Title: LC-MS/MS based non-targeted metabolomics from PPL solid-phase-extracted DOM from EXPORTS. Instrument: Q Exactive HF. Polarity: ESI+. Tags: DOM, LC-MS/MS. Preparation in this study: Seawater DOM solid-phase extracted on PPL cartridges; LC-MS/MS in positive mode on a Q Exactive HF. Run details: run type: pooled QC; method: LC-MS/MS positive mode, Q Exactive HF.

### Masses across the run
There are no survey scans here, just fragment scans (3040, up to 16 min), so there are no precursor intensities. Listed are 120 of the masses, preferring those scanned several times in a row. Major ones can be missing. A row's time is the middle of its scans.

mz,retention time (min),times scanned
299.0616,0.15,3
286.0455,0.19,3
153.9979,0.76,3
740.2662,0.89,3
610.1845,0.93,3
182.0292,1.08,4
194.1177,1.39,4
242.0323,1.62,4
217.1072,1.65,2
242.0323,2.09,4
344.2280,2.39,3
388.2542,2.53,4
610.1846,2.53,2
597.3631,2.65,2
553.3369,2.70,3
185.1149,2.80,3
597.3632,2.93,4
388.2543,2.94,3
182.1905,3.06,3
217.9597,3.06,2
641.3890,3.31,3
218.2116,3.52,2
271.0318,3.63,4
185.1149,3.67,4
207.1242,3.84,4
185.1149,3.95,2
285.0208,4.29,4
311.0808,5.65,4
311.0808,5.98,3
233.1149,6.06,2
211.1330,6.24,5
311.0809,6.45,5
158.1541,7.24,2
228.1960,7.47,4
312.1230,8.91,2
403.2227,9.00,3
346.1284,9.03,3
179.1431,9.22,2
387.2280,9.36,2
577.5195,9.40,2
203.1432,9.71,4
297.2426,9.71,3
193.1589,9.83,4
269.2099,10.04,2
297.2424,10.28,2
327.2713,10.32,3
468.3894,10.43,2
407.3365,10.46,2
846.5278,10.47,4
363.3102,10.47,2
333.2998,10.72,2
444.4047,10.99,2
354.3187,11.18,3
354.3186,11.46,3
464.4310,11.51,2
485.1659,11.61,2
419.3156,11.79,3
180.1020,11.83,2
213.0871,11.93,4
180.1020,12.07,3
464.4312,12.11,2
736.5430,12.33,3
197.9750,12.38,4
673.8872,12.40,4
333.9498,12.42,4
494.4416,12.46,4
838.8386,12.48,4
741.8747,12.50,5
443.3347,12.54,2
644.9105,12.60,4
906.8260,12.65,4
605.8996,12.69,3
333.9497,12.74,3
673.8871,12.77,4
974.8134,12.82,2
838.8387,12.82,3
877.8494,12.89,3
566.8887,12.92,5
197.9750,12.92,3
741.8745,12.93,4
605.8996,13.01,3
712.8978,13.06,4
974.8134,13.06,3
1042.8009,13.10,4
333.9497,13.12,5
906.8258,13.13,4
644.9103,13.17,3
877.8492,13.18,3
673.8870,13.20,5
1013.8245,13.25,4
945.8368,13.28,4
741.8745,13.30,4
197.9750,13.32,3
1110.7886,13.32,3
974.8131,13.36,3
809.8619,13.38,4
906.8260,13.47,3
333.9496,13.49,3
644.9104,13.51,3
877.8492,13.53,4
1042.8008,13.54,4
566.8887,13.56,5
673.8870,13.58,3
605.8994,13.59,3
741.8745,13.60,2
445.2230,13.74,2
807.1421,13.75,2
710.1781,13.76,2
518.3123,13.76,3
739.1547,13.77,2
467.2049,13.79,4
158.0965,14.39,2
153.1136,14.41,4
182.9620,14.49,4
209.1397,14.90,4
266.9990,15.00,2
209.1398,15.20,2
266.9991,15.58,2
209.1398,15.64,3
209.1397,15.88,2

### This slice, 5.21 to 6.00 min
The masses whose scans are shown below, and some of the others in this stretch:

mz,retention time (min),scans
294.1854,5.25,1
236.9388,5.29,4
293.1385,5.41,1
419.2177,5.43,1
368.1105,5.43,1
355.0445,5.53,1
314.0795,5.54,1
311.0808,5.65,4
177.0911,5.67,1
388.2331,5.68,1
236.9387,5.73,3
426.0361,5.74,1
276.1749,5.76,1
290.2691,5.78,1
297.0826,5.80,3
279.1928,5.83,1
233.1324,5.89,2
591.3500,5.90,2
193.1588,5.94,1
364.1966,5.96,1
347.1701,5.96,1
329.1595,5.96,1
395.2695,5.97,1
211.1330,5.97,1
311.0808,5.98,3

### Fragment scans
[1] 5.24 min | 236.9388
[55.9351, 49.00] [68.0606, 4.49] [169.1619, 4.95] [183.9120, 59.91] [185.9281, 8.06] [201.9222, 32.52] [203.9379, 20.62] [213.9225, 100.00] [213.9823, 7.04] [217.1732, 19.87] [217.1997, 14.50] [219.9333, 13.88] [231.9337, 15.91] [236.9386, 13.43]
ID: Likely inorganic or metal-containing ion. (p = 0.80)

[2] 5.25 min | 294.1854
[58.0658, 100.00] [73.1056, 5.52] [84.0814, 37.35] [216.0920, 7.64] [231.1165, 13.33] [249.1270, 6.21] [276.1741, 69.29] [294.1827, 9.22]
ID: Tentatively E-10-Hydroxyamitriptyline, CN(C)CCC=C1c2ccccc2CC(O)c2ccccc21 (C20H23NO, [M+H]+). (p = 0.70). Class: Dibenzocycloheptenes.
Chance of each structure for C20H23NO [M+H]+: E-10-Hydroxyamitriptyline, CN(C)CCC=C1c2ccccc2CC(O)c2ccccc21 (70%) | CN(C)CCCC1(O)c2ccccc2C=Cc2ccccc21 (7%) | something else (23%)
Assigned peaks: 294.1827 C20H24NO+ (precursor) | 231.1165 C18H15+ | 84.0814 C5H10N+ | 58.0658 C3H8N+

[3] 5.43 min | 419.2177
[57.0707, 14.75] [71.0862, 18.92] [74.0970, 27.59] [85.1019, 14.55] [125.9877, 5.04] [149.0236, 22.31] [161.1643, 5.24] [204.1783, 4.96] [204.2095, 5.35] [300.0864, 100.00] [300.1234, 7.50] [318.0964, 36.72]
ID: No formula scored well. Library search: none.

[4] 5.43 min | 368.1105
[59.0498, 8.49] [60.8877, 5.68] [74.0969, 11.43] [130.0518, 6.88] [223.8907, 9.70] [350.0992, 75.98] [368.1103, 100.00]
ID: The ion is C18H19NNaO6+. Another ion of the same compound would help confirm this.

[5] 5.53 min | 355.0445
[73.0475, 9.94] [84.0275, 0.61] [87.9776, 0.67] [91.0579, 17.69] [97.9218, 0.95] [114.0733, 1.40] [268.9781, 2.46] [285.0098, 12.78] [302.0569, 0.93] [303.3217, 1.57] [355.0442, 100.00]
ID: Likely siloxane background ion. (p = 0.95)

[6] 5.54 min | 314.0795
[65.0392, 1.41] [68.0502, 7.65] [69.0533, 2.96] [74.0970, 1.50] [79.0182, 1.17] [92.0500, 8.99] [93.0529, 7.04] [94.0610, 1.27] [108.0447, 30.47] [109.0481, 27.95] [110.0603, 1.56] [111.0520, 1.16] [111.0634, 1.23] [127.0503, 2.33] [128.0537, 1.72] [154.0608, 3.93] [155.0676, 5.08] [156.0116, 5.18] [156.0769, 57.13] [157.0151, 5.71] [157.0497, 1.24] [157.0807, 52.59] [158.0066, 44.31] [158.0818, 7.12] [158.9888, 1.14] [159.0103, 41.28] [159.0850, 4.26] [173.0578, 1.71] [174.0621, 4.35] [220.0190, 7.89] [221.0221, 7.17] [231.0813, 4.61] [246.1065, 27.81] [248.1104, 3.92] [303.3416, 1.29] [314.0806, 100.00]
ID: No formula scored well. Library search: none.

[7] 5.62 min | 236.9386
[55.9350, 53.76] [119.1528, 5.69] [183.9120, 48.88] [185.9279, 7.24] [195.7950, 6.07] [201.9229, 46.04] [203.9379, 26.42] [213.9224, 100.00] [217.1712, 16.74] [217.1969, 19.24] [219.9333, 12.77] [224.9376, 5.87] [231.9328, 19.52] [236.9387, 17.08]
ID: Likely inorganic or metal-containing ion. (p = 0.80)

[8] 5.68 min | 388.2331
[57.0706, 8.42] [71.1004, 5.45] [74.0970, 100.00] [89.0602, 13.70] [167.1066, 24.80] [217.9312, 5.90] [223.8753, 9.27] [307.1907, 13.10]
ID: Best ion formula, uncertain: C19H34NO7+. (p = 0.85).
Assigned peaks: 307.1907 C18H27O4+ | 167.1066 C10H15O2+ | 89.0602 C4H9O2+ | 74.0970 C4H12N+ | 57.0706 C4H9+

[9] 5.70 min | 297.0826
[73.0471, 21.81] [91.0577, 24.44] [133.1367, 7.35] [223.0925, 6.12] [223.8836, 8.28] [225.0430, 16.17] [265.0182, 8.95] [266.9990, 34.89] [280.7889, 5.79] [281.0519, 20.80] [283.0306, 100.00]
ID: Likely iron adduct ion: FeC10H25O4S+. (p = 0.68)

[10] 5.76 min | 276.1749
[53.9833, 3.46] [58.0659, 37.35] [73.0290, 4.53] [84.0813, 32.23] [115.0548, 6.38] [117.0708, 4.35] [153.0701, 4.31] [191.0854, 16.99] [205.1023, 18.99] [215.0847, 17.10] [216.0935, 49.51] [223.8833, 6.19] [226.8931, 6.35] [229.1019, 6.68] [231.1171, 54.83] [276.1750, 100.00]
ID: [M+H]+ of C20H21N, probably cyclobenzaprine, CN(C)CCC=C1c2ccccc2C=Cc2ccccc21. (p = 0.75).
Chance of each structure for C20H21N [M+H]+: cyclobenzaprine, CN(C)CCC=C1c2ccccc2C=Cc2ccccc21 (75%) | something else (25%)
Assigned peaks: 276.1750 C20H22N+ (precursor) | 231.1171 C18H15+ loss of C2H7N | 216.0935 C17H12+• | 205.1023 C16H13+ loss of C4H9N | 191.0854 C15H11+ loss of C5H11N | 153.0701 C12H9+ | 117.0708 C9H9+ | 115.0548 C9H7+ | 84.0813 C5H10N+ | 58.0659 C3H8N+ dimethyliminium

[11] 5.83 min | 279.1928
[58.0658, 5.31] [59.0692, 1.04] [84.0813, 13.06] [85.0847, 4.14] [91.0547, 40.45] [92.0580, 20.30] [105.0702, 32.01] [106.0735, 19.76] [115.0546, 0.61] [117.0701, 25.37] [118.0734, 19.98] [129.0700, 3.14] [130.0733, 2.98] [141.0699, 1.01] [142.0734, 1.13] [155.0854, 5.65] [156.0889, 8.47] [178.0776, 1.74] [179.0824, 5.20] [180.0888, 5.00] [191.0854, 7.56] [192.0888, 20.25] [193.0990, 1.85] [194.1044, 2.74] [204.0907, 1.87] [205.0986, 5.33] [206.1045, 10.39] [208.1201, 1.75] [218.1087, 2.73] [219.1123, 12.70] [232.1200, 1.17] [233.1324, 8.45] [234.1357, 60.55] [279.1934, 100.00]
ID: Precursor loses C2H7N to 234.1357. No formula scored well. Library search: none.

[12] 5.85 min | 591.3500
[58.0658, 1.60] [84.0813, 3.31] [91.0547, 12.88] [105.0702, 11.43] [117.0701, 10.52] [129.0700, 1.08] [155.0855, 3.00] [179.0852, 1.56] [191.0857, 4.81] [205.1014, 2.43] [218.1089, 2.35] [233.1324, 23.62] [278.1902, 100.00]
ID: Formula candidates: C28H51N2O11+, score 0.15; C29H55N2O6S2+, score 0.12. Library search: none.

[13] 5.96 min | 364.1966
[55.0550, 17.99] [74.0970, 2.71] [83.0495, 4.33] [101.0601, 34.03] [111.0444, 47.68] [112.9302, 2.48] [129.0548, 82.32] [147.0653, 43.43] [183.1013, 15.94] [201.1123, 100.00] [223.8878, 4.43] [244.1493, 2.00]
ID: Tentatively 6-[4-(5-carboxypentanoyloxy)butoxy]-6-oxohexanoic acid, O=C(O)CCCCC(=O)OCCCCOC(=O)CCCCC(=O)O (C16H26O8, [M+NH4]+). (p = 0.63). Class: Carboxylic acids and derivatives.
Chance of each structure for C16H26O8 [M+NH4]+: 6-[4-(5-carboxypentanoyloxy)butoxy]-6-oxohexanoic acid, O=C(O)CCCCC(=O)OCCCCOC(=O)CCCCC(=O)O (63%) | 6-[3-(5-carboxypentanoyloxy)butoxy]-6-oxohexanoic acid, CC(CCOC(=O)CCCCC(=O)O)OC(=O)CCCCC(=O)O (15%) | something else (22%)
Assigned peaks: 201.1123 C10H17O4+ | 183.1013 C10H15O3+ | 147.0653 C6H11O4+ | 129.0548 C6H9O3+ | 111.0444 C6H7O2+ | 101.0601 C5H9O2+ | 83.0495 C5H7O+ | 55.0550 C4H7+

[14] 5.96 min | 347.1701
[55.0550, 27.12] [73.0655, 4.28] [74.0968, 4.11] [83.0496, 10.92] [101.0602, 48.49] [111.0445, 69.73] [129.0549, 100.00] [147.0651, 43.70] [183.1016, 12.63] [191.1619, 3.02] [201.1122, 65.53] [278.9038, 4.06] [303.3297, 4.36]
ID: Comes out with scan 13, and the two masses fit one molecule, C16H26O8, as [M+NH4]+ there and [M+H]+ here. So this ion is probably C16H27O8+.
Chance of each structure for C16H26O8 [M+H]+: 6-[4-(5-carboxypentanoyloxy)butoxy]-6-oxohexanoic acid, O=C(O)CCCCC(=O)OCCCCOC(=O)CCCCC(=O)O (46%) | 6-[3-(5-carboxypentanoyloxy)butoxy]-6-oxohexanoic acid, CC(CCOC(=O)CCCCC(=O)O)OC(=O)CCCCC(=O)O (15%) | CC(COC(=O)CCCCC(=O)O)COC(=O)CCCCC(=O)O (5%) | something else (34%)
Assigned peaks: 201.1122 C10H17O4+ | 183.1016 C10H15O3+ | 147.0651 C6H11O4+ | 129.0549 C6H9O3+ | 111.0445 C6H7O2+ | 101.0602 C5H9O2+ | 83.0496 C5H7O+ | 73.0655 C4H9O+ | 55.0550 C4H7+

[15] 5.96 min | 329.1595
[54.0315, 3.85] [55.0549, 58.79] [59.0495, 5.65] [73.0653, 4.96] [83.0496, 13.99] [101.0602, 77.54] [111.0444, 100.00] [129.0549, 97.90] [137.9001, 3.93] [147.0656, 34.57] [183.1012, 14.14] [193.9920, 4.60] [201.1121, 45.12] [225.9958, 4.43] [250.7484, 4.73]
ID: Comes out with scan 13, and together they fit one molecule, C16H26O8, as [M+NH4]+ there and [M+H-H2O]+ here. That would make the ion C16H25O7+.
Chance of each structure for C16H26O8 [M+H-H2O]+: 6-[4-(5-carboxypentanoyloxy)butoxy]-6-oxohexanoic acid, O=C(O)CCCCC(=O)OCCCCOC(=O)CCCCC(=O)O (31%) | 6-[3-(5-carboxypentanoyloxy)butoxy]-6-oxohexanoic acid, CC(CCOC(=O)CCCCC(=O)O)OC(=O)CCCCC(=O)O (12%) | CC(COC(=O)CCCCC(=O)O)COC(=O)CCCCC(=O)O (12%) | something else (45%)
Assigned peaks: 201.1121 C10H17O4+ | 183.1012 C10H15O3+ | 147.0656 C6H11O4+ | 129.0549 C6H9O3+ | 111.0444 C6H7O2+ | 101.0602 C5H9O2+ | 83.0496 C5H7O+ | 73.0653 C4H9O+ | 59.0495 C3H7O+ | 55.0549 C4H7+

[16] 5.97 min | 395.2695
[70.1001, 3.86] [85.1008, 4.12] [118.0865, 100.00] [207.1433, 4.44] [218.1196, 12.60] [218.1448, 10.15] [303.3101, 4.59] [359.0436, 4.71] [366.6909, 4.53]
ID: Formula candidates: C25H35N2O2+, score 0.13. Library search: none.

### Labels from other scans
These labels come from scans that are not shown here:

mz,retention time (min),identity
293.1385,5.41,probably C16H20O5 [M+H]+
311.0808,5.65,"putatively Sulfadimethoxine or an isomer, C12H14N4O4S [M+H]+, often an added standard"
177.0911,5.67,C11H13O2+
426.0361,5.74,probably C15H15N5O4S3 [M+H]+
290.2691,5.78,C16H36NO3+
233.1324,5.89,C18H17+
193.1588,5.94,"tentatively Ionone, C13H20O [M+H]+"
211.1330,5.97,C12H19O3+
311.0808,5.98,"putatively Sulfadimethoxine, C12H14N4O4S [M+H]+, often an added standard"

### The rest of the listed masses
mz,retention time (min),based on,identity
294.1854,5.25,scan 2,"tentatively E-10-Hydroxyamitriptyline, C20H23NO [M+H]+"
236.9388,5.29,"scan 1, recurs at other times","probably an inorganic or metal-containing ion (perhaps background, or a peak's tail)"
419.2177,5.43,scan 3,unlabelled
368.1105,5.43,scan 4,probably C18H19NNaO6+
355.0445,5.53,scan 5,probably a siloxane background ion
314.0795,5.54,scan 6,unlabelled
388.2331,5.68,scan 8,tentatively C19H34NO7+
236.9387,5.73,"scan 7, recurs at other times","probably an inorganic or metal-containing ion (perhaps background, or a peak's tail)"
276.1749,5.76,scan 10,"likely cyclobenzaprine, C20H21N [M+H]+"
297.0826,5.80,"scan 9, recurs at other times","probably an iron adduct ion (perhaps background, or a peak's tail)"
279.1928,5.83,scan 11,unlabelled
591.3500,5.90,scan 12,unlabelled
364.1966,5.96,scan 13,"tentatively 6-[4-(5-carboxypentanoyloxy)butoxy]-6-oxohexanoic acid, C16H26O8 [M+NH4]+, usually a lab contaminant"
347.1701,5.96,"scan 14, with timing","probably [M+H]+ of the molecule that gives 364.1966 (C16H26O8), usually a lab contaminant"
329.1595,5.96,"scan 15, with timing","probably [M+H-H2O]+ of the molecule that gives 364.1966 (C16H26O8), usually a lab contaminant"
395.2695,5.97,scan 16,unlabelled

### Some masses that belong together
- At 5.96 min, 3 masses probably come from one molecule, tentatively 6-[4-(5-carboxypentanoyloxy)butoxy]-6-oxohexanoic acid (C16H26O8), usually a lab contaminant: 364.1966 [M+NH4]+, 347.1701 [M+H]+ and 329.1595 [M+H-H2O]+.